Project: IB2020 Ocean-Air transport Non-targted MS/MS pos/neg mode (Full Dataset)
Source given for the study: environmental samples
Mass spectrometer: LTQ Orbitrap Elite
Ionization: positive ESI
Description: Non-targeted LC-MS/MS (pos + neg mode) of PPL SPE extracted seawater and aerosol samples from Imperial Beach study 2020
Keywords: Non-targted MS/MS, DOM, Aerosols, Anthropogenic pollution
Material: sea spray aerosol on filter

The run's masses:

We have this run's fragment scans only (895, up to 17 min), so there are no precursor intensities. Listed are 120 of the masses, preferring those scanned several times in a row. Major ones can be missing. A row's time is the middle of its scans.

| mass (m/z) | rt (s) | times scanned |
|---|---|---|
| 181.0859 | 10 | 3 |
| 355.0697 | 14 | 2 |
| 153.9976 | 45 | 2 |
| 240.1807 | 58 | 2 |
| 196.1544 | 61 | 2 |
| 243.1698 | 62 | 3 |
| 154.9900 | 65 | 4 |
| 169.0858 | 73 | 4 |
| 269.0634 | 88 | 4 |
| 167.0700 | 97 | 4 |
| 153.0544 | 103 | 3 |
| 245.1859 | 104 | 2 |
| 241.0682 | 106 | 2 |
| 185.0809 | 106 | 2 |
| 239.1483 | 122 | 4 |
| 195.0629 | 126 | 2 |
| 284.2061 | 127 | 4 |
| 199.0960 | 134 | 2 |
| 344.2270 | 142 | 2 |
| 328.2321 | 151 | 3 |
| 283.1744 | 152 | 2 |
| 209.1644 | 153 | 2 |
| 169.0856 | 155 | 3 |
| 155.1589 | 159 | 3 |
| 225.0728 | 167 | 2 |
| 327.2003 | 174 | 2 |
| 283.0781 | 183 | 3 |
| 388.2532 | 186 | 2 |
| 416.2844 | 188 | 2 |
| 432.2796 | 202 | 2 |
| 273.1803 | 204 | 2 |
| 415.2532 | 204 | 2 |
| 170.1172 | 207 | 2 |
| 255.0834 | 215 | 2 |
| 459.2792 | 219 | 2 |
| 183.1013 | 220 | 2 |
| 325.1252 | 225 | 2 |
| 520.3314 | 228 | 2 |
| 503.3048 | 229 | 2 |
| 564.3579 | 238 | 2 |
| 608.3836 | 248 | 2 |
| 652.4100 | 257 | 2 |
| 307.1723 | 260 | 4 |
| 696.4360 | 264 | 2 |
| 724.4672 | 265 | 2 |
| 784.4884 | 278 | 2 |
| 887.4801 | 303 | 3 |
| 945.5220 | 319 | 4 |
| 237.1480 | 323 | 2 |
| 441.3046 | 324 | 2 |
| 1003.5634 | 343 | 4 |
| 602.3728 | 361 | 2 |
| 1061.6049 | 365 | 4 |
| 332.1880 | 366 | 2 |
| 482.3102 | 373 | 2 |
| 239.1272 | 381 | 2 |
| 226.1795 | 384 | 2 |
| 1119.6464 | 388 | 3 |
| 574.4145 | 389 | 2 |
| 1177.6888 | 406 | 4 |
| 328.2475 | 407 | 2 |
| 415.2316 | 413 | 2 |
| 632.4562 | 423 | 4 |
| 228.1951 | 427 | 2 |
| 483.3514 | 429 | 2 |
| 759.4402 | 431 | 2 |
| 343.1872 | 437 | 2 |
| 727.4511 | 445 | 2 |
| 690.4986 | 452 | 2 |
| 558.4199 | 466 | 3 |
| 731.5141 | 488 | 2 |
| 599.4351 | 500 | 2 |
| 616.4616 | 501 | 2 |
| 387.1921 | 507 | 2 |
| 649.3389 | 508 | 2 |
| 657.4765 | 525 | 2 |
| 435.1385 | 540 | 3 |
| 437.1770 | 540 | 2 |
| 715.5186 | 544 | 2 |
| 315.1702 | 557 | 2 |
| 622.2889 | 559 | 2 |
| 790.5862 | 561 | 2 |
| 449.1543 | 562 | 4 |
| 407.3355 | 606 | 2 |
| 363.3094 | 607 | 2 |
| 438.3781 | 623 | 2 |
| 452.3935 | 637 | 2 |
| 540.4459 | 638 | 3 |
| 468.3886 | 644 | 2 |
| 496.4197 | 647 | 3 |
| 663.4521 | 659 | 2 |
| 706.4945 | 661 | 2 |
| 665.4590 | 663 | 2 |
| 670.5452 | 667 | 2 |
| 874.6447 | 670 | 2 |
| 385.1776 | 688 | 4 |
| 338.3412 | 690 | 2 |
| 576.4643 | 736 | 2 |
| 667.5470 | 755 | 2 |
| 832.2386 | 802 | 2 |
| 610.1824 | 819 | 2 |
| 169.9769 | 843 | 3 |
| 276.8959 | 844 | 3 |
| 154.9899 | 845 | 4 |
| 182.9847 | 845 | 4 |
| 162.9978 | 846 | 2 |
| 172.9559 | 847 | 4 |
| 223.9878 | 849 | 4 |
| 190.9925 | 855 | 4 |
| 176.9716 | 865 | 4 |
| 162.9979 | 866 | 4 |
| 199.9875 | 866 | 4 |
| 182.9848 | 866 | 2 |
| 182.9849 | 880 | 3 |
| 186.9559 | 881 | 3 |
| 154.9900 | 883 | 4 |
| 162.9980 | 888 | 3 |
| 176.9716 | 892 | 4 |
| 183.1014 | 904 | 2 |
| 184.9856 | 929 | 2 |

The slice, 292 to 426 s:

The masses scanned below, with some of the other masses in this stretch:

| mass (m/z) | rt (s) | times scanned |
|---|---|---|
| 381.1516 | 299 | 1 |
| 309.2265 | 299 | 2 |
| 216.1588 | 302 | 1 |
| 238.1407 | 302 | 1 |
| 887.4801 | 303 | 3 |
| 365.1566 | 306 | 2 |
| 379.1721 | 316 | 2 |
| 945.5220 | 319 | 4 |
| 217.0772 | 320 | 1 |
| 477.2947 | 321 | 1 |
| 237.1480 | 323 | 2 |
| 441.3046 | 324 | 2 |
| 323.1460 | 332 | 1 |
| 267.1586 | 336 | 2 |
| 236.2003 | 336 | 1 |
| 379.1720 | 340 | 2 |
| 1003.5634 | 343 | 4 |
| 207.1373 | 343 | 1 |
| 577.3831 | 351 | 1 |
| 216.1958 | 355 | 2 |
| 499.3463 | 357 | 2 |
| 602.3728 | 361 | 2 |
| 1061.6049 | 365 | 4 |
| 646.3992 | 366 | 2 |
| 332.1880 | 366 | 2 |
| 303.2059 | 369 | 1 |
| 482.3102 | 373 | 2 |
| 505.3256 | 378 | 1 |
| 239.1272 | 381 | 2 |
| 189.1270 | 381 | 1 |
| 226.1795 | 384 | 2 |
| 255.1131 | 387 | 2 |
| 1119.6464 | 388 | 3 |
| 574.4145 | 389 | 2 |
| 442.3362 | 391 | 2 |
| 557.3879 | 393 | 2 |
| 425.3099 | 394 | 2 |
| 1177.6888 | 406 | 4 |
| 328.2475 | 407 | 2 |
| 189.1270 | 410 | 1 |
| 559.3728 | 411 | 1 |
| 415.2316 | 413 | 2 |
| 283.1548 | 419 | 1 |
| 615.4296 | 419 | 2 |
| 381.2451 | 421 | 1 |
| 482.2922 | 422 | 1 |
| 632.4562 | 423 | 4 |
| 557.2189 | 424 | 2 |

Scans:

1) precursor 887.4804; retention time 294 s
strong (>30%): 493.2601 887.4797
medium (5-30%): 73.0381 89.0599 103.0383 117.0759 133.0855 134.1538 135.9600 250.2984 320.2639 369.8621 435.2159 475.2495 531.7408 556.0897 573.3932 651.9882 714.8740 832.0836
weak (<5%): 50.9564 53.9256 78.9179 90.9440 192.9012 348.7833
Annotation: By mass alone: 133.0855 C6H13O3+, 103.0383 C4H7O3+, 89.0599 C4H9O2+. Possible markers: 133.0855 (polyethylene glycol unit), 89.0599 (polyethylene glycol unit). Formula: undetermined. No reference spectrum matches.

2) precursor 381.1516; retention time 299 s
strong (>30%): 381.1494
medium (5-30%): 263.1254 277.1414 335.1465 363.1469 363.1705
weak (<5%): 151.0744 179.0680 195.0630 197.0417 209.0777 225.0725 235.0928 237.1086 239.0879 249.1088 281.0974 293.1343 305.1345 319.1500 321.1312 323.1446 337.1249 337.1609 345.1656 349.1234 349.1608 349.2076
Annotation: Likely formula C17H26O8 ([M+Na]+, ion C17H26NaO8+). This scan alone may not settle the call. (p = 0.75).
Peak formulas, by exact mass:
- 381.1494: precursor
- 337.1609: C16H26NaO6+ (loss of CO2)
- 337.1249: C15H22NaO7+ (loss of C2H4O)
- 323.1446: C15H24NaO6+ (loss of C2H2O2)
- 321.1312: C17H21O6+
- 319.1500: C16H24NaO5+ (loss of CH2O3)
- 305.1345: C15H22NaO5+ (loss of C2H4O3)
- 293.1343: C14H22NaO5+ (loss of C3H4O3)
- 263.1254: C13H20NaO4+
- 249.1088: C12H18NaO4+
- 239.0879: C10H16NaO5+
- 237.1086: C11H18NaO4+
- 235.0928: C11H16NaO4+
- 225.0725: C9H14NaO5+
- 209.0777: C9H14NaO4+
- 197.0417: C7H10NaO5+
- 195.0630: C8H12NaO4+
- 179.0680: C8H12NaO3+
- 151.0744: C9H11O2+

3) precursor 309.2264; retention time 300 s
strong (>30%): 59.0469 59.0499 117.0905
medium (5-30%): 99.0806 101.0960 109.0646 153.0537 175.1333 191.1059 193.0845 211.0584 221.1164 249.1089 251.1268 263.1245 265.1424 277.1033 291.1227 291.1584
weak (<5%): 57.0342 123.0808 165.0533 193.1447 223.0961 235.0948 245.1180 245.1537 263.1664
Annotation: [M+H]+ of C15H32O6; a weak lead is PPG (5), CC(O)COC(C)COC(C)COC(C)COC(C)CO or something close to it. This scan alone may not settle the call. (p = 0.59).
Structure candidates for C15H32O6 [M+H]+, most likely first:
- PPG (5), CC(O)COC(C)COC(C)COC(C)COC(C)CO, p=38%
- CC(O)COC(C)COCC(C)OCC(C)OCC(C)O, p=10%
- none of these, p=52%
Peak formulas, by exact mass:
- 123.0808: C8H11O+
- 117.0905: C6H13O2+
- 109.0646: C7H9O+
- 101.0960: C6H13O+
- 99.0806: C6H11O+
- 59.0499: C3H7O+
- 57.0342: C3H5O+

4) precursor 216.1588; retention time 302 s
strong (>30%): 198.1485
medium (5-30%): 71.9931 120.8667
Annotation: Likely formula C11H21NO3 ([M+H]+, ion C11H22NO3+). (p = 0.83).
Peak formulas, by exact mass:
- 198.1485: C11H20NO2+ (loss of H2O)

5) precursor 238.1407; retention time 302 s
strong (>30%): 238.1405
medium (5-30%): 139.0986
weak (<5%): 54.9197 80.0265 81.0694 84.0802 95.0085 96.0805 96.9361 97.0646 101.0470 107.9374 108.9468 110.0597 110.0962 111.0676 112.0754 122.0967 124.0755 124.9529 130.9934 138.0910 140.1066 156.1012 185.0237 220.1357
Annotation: Elutes with scan 4, and together they fit one molecule, C11H21NO3, as [M+H]+ there and [M+Na]+ here. That would make the ion C11H21NNaO3+.
Peak formulas, by exact mass:
- 238.1405: precursor
- 156.1012: C8H14NO2+ (loss of C3H7NaO)
- 140.1066: C8H14NO+ (loss of C3H7NaO2)
- 138.0910: C8H12NO+
- 124.0755: C7H10NO+
- 122.0967: C8H12N+
- 112.0754: C6H10NO+
- 110.0962: C7H12N+
- 110.0597: C6H8NO+
- 97.0646: C6H9O+
- 96.0805: C6H10N+
- 84.0802: C5H10N+
- 81.0694: C6H9+

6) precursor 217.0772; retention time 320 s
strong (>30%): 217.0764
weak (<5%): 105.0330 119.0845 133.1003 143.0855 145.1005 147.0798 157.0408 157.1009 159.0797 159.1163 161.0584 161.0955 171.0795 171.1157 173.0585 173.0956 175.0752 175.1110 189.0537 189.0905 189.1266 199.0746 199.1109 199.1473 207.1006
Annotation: Ion formula probably C13H14OP+. This spectrum alone may not be enough to confirm it.

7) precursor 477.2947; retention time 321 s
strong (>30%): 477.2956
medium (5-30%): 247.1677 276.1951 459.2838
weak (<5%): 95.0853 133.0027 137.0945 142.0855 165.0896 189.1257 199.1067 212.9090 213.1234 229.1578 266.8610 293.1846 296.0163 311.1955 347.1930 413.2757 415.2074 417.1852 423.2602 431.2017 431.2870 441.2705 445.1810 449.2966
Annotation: [M+H]+ of C26H40N2O6, probably OCc1cc(CCN(O)CCCCCCCCN(O)CCc2ccc(O)c(CO)c2)ccc1O. (p = 0.71).
Structure candidates for C26H40N2O6 [M+H]+, most likely first:
- OCc1cc(CCN(O)CCCCCCCCN(O)CCc2ccc(O)c(CO)c2)ccc1O, p=71%
- none of these, p=29%
Peak formulas, by exact mass:
- 477.2956: precursor
- 459.2838: C26H39N2O5+ (loss of H2O)
- 311.1955: C16H27N2O4+
- 293.1846: C16H25N2O3+
- 276.1951: C17H26NO2+
- 247.1677: C16H23O2+
- 229.1578: C16H21O+
- 213.1234: C10H17N2O3+
- 199.1067: C9H15N2O3+
- 189.1257: C13H17O+
- 165.0896: C10H13O2+
- 142.0855: C7H12NO2+
- 95.0853: C7H11+

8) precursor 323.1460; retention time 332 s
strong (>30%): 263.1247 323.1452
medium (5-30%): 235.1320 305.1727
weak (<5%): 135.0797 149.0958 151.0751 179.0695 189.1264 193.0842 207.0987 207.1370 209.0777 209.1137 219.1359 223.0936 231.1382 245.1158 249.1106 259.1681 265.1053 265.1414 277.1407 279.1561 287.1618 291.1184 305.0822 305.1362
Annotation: Likely formula C15H24O6 ([M+Na]+, ion C15H24NaO6+). (p = 0.94).
Peak formulas, by exact mass:
- 323.1452: precursor
- 263.1247: C13H20NaO4+ (loss of C2H4O2)
- 235.1320: C14H19O3+
- 209.0777: C9H14NaO4+

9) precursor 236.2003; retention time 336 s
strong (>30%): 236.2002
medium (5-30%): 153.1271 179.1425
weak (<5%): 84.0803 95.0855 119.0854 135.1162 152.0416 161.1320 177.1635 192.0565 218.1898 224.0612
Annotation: The ion is C15H26NO+. (p = 0.95).
Peak formulas, by exact mass:
- 236.2002: precursor
- 218.1898: C15H24N+ (loss of H2O)
- 179.1425: C12H19O+ (loss of C3H7N)
- 177.1635: C13H21+ (loss of C2H5NO)
- 161.1320: C12H17+ (loss of C3H9NO)
- 153.1271: C10H17O+ (loss of C5H9N)
- 135.1162: C10H15+
- 119.0854: C9H11+
- 95.0855: C7H11+
- 84.0803: C5H10N+

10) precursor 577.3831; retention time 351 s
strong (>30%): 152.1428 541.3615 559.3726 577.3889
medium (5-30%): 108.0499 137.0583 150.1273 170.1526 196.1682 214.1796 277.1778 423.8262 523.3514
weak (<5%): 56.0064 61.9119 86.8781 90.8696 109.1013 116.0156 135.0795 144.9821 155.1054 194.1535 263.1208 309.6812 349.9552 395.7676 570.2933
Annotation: Neutral losses: H2O to 559.3726, 2 H2O to 541.3615, 3 H2O to 523.3514. By mass alone: 152.1428 C10H18N+, 150.1273 C10H16N+. Formula: undetermined. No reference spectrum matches.

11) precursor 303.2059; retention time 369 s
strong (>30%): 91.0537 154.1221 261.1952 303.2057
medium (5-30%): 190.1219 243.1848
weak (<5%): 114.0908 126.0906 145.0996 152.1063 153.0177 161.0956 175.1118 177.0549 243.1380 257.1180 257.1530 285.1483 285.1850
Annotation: Likely formula C18H26N2O2 ([M+H]+, ion C18H27N2O2+). (p = 0.98).
Structure candidates for C18H26N2O2 [M+H]+, most likely first:
- CC(=O)N(CCCN1CCCCCC1=O)Cc1ccccc1 (in silico), p=15%
- none of these, p=85%
Peak formulas, by exact mass:
- 303.2057: precursor
- 261.1952: C16H25N2O+ (loss of C2H2O)
- 243.1848: C16H23N2+ (loss of C2H4O2)
- 190.1219: C12H16NO+
- 154.1221: C9H16NO+
- 126.0906: C7H12NO+
- 91.0537: C7H7+

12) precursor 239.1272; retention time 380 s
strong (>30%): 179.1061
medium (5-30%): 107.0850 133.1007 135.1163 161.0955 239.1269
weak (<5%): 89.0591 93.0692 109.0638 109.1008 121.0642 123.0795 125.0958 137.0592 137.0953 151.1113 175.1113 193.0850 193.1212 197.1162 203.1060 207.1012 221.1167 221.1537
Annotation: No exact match. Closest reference: Loliolide, CC1(C)CC(O)CC2(C)OC(=O)C=C12 ([M+H]+ 197.1172), shifted by +42.0106 (+C2H2O). So [M+H]+ of C13H18O4. Probably an acetyl group added; the site is not known. The link is tentative.
Peak formulas, by exact mass:
- 239.1269: precursor
- 221.1167: C13H17O3+ (loss of H2O)
- 203.1060: C13H15O2+ (loss of 2 H2O)
- 197.1162: C11H17O3+ (loss of C2H2O)
- 193.1212: C12H17O2+ (loss of CH2O2)
- 193.0850: C11H13O3+ (loss of C2H6O)
- 179.1061: C11H15O2+ (loss of C2H4O2)
- 175.1113: C12H15O+ (loss of CH2O2 + H2O)
- 161.0955: C11H13O+ (loss of C2H6O3)
- 151.1113: C10H15O+ (loss of C3H4O3)
- 137.0953: C9H13O+
- 137.0592: C8H9O2+
- 135.1163: C10H15+
- 133.1007: C10H13+
- 123.0795: C8H11O+
- 121.0642: C8H9O+
- 109.1008: C8H13+
- 109.0638: C7H9O+
- 107.0850: C8H11+
- 93.0692: C7H9+

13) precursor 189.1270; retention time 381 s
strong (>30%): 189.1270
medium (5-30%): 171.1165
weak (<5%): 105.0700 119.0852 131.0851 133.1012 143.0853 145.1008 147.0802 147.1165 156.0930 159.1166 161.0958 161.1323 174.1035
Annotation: The ion is C13H17O+. (p = 1.00).
Peak formulas, by exact mass:
- 189.1270: precursor
- 171.1165: C13H15+ (loss of H2O)
- 161.1323: C12H17+ (loss of CO)
- 161.0958: C11H13O+ (loss of C2H4)
- 159.1166: C12H15+ (loss of CH2O)
- 156.0930: C12H12+•
- 147.1165: C11H15+ (loss of C2H2O)
- 147.0802: C10H11O+ (loss of C3H6)
- 145.1008: C11H13+ (loss of C2H4O)
- 143.0853: C11H11+ (loss of C2H6O)
- 119.0852: C9H11+ (loss of C4H6O)

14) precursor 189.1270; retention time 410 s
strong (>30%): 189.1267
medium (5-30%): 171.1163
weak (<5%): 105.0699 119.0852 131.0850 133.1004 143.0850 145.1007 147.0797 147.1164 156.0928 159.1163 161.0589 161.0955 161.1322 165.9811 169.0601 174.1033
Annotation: The ion is C13H17O+. (p = 1.00).
Peak formulas, by exact mass:
- 189.1267: precursor
- 171.1163: C13H15+ (loss of H2O)
- 161.1322: C12H17+ (loss of CO)
- 161.0955: C11H13O+ (loss of C2H4)
- 159.1163: C12H15+ (loss of CH2O)
- 156.0928: C12H12+•
- 147.1164: C11H15+ (loss of C2H2O)
- 147.0797: C10H11O+ (loss of C3H6)
- 145.1007: C11H13+ (loss of C2H4O)
- 143.0850: C11H11+ (loss of C2H6O)
- 133.1004: C10H13+ (loss of C3H4O)
- 119.0852: C9H11+ (loss of C4H6O)
- 105.0699: C8H9+ (loss of C5H8O)

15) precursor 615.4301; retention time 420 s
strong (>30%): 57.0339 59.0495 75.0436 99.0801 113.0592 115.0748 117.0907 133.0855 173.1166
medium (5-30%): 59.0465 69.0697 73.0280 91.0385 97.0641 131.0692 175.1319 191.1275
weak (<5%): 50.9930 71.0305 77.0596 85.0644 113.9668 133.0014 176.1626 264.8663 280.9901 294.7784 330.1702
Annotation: Likely formula C30H62O12 ([M+H]+, ion C30H63O12+). (p = 0.88).
Structure candidates for C30H62O12 [M+H]+, most likely first:
- CC(O)COC(C)COC(C)COCC(COCC(C)OCC(C)OCC(C)O)OCC(C)OCC(C)OCC(C)O, p=7%
- CC(CO)OCC(C)OCC(C)OCC(C)OCC(C)OCC(C)OCC(C)OCC(C)OCC(C)OCC(O)CO (in silico), p=5%
- COCCOCC(O)COC(C)COC(C)COC(C)COC(C)COC(C)COC(C)COC(C)COC(C)CO, p=4%
- CC(O)COC(C)COC(C)COC(COCC(C)OCC(C)OC(C)CO)COCC(C)OCC(C)OC(C)CO, p=3%
- none of these, p=81%
Peak formulas, by exact mass:
- 191.1275: C9H19O4+
- 175.1319: C9H19O3+
- 173.1166: C9H17O3+
- 133.0855: C6H13O3+
- 131.0692: C6H11O3+
- 117.0907: C6H13O2+
- 115.0748: C6H11O2+
- 113.0592: C6H9O2+
- 99.0801: C6H11O+
- 97.0641: C6H9O+
- 91.0385: C3H7O3+
- 85.0644: C5H9O+
- 75.0436: C3H7O2+
- 73.0280: C3H5O2+
- 69.0697: C5H9+
- 59.0495: C3H7O+
- 57.0339: C3H5O+

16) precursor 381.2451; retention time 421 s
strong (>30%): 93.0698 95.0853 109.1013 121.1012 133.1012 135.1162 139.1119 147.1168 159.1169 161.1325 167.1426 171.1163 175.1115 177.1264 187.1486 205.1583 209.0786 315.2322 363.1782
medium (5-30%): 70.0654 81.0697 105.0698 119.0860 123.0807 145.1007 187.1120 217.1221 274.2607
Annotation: By mass alone: 171.1163 C13H15+, 167.1426 C11H19O+, 147.1168 C11H15+, 145.1007 C11H13+, 135.1162 C10H15+, 133.1012 C10H13+, 121.1012 C9H13+, 109.1013 C8H13+, 105.0698 C8H9+, 95.0853 C7H11+, 93.0698 C7H9+, 81.0697 C6H9+, 70.0654 C4H8N+. Possible markers: 70.0654 (proline immonium). Formula: undetermined. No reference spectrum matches.

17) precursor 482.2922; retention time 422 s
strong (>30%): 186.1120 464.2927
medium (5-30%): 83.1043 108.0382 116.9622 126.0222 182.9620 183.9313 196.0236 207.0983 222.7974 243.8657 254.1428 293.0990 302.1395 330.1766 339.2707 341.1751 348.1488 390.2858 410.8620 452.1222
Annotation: Ion formula probably C26H44NO5S+. This ion alone may not settle the call. (p = 0.72).
Peak formulas, by exact mass:
- 339.2707: C21H39OS+
- 196.0236: C8H6NO5+
- 186.1120: C9H16NO3+
- 126.0222: C2H8NO3S+

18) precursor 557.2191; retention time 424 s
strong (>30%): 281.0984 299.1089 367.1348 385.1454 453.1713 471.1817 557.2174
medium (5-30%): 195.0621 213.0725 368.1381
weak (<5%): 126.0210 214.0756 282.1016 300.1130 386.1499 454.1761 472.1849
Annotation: [M+Na]+ of C24H38O13, probably CC(O)CC(=O)OC(C)CC(=O)OC(C)CC(=O)OC(C)CC(=O)OC(C)CC(=O)OC(C)CC(=O)O. (p = 0.79). Class: Carboxylic acids and derivatives.
Structure candidates for C24H38O13 [M+Na]+, most likely first:
- CC(O)CC(=O)OC(C)CC(=O)OC(C)CC(=O)OC(C)CC(=O)OC(C)CC(=O)OC(C)CC(=O)O, p=79%
- none of these, p=21%
Peak formulas, by exact mass:
- 557.2174: precursor
- 471.1817: C20H32NaO11+ (loss of C4H6O2)
- 453.1713: C20H30NaO10+
- 385.1454: C16H26NaO9+
- 367.1348: C16H24NaO8+
- 299.1089: C12H20NaO7+
- 281.0984: C12H18NaO6+
- 213.0725: C8H14NaO5+
- 195.0621: C8H12NaO4+

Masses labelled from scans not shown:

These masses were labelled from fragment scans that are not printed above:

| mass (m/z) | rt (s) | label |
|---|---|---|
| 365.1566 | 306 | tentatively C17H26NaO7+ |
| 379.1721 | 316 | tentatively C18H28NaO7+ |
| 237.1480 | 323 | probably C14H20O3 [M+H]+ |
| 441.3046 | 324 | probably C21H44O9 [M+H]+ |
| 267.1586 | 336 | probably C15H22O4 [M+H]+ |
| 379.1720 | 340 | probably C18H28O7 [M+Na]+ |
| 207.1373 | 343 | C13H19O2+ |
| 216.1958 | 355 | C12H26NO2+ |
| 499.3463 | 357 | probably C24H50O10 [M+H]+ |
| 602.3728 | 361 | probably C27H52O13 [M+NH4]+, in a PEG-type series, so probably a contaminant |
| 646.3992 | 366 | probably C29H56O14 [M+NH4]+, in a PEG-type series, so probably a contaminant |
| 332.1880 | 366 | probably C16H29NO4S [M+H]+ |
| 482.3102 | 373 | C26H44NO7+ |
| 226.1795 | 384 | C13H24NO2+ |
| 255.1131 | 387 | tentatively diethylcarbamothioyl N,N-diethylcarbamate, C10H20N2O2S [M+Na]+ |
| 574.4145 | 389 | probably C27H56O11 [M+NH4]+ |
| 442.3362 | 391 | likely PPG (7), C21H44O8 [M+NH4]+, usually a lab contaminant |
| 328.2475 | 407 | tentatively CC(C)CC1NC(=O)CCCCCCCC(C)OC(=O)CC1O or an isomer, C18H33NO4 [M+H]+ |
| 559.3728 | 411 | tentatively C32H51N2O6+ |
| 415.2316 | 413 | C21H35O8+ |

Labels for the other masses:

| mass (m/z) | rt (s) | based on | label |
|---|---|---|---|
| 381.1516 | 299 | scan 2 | probably C17H26O8 [M+Na]+ |
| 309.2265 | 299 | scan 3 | tentatively PPG (5) or an isomer, C15H32O6 [M+H]+, usually a lab contaminant |
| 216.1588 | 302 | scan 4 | probably C11H21NO3 [M+H]+ |
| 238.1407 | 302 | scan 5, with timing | probably [M+Na]+ of the molecule that gives 216.1588 (C11H21NO3) |
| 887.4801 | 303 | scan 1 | no label |
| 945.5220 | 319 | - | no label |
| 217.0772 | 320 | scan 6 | tentatively C13H14OP+ |
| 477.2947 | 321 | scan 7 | likely OCc1cc(CCN(O)CCCCCCCCN(O)CCc2ccc(O)c(CO)c2)ccc1O, C26H40N2O6 [M+H]+ |
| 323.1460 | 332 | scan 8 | probably C15H24O6 [M+Na]+ |
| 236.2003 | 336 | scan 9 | C15H26NO+ |
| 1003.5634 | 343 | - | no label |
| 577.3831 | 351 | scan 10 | no label |
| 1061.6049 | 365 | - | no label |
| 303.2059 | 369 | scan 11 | probably C18H26N2O2 [M+H]+ |
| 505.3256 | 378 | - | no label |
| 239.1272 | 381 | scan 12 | probably C13H18O4 [M+H]+ |
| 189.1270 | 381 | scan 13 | C13H17O+ |
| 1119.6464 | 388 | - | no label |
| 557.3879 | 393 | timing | probably [M+H]+ of the molecule that gives 574.4145 (C27H56O11) |
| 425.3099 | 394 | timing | probably [M+H]+ of the molecule that gives 442.3362 (likely PPG (7)), usually a lab contaminant |
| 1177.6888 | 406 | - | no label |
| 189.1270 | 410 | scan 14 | C13H17O+ |
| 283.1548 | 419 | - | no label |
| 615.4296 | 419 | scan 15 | probably C30H62O12 [M+H]+ |
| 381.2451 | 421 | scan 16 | no label |
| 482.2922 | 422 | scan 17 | tentatively C26H44NO5S+ |
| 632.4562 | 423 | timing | probably [M+NH4]+ of the molecule that gives 615.4296 (C30H62O12) |
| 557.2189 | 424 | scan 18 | likely CC(O)CC(=O)OC(C)CC(=O)OC(C)CC(=O)OC(C)CC(=O)OC(C)CC(=O)OC(C)CC(=O)O, C24H38O13 [M+Na]+, usually a lab contaminant |

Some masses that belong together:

- At 302 s, 2 masses probably come from one molecule, C11H21NO3: 216.1588 [M+H]+ and 238.1407 [M+Na]+.
- At 389 s, 2 masses probably come from one molecule, C27H56O11: 574.4145 [M+NH4]+ and 557.3879 [M+H]+.
- At 391 s, 2 masses probably come from one molecule, likely PPG (7) (C21H44O8), usually a lab contaminant: 442.3362 [M+NH4]+ and 425.3099 [M+H]+.
- At 419 s, 2 masses probably come from one molecule, C30H62O12: 615.4296 [M+H]+ and 632.4562 [M+NH4]+.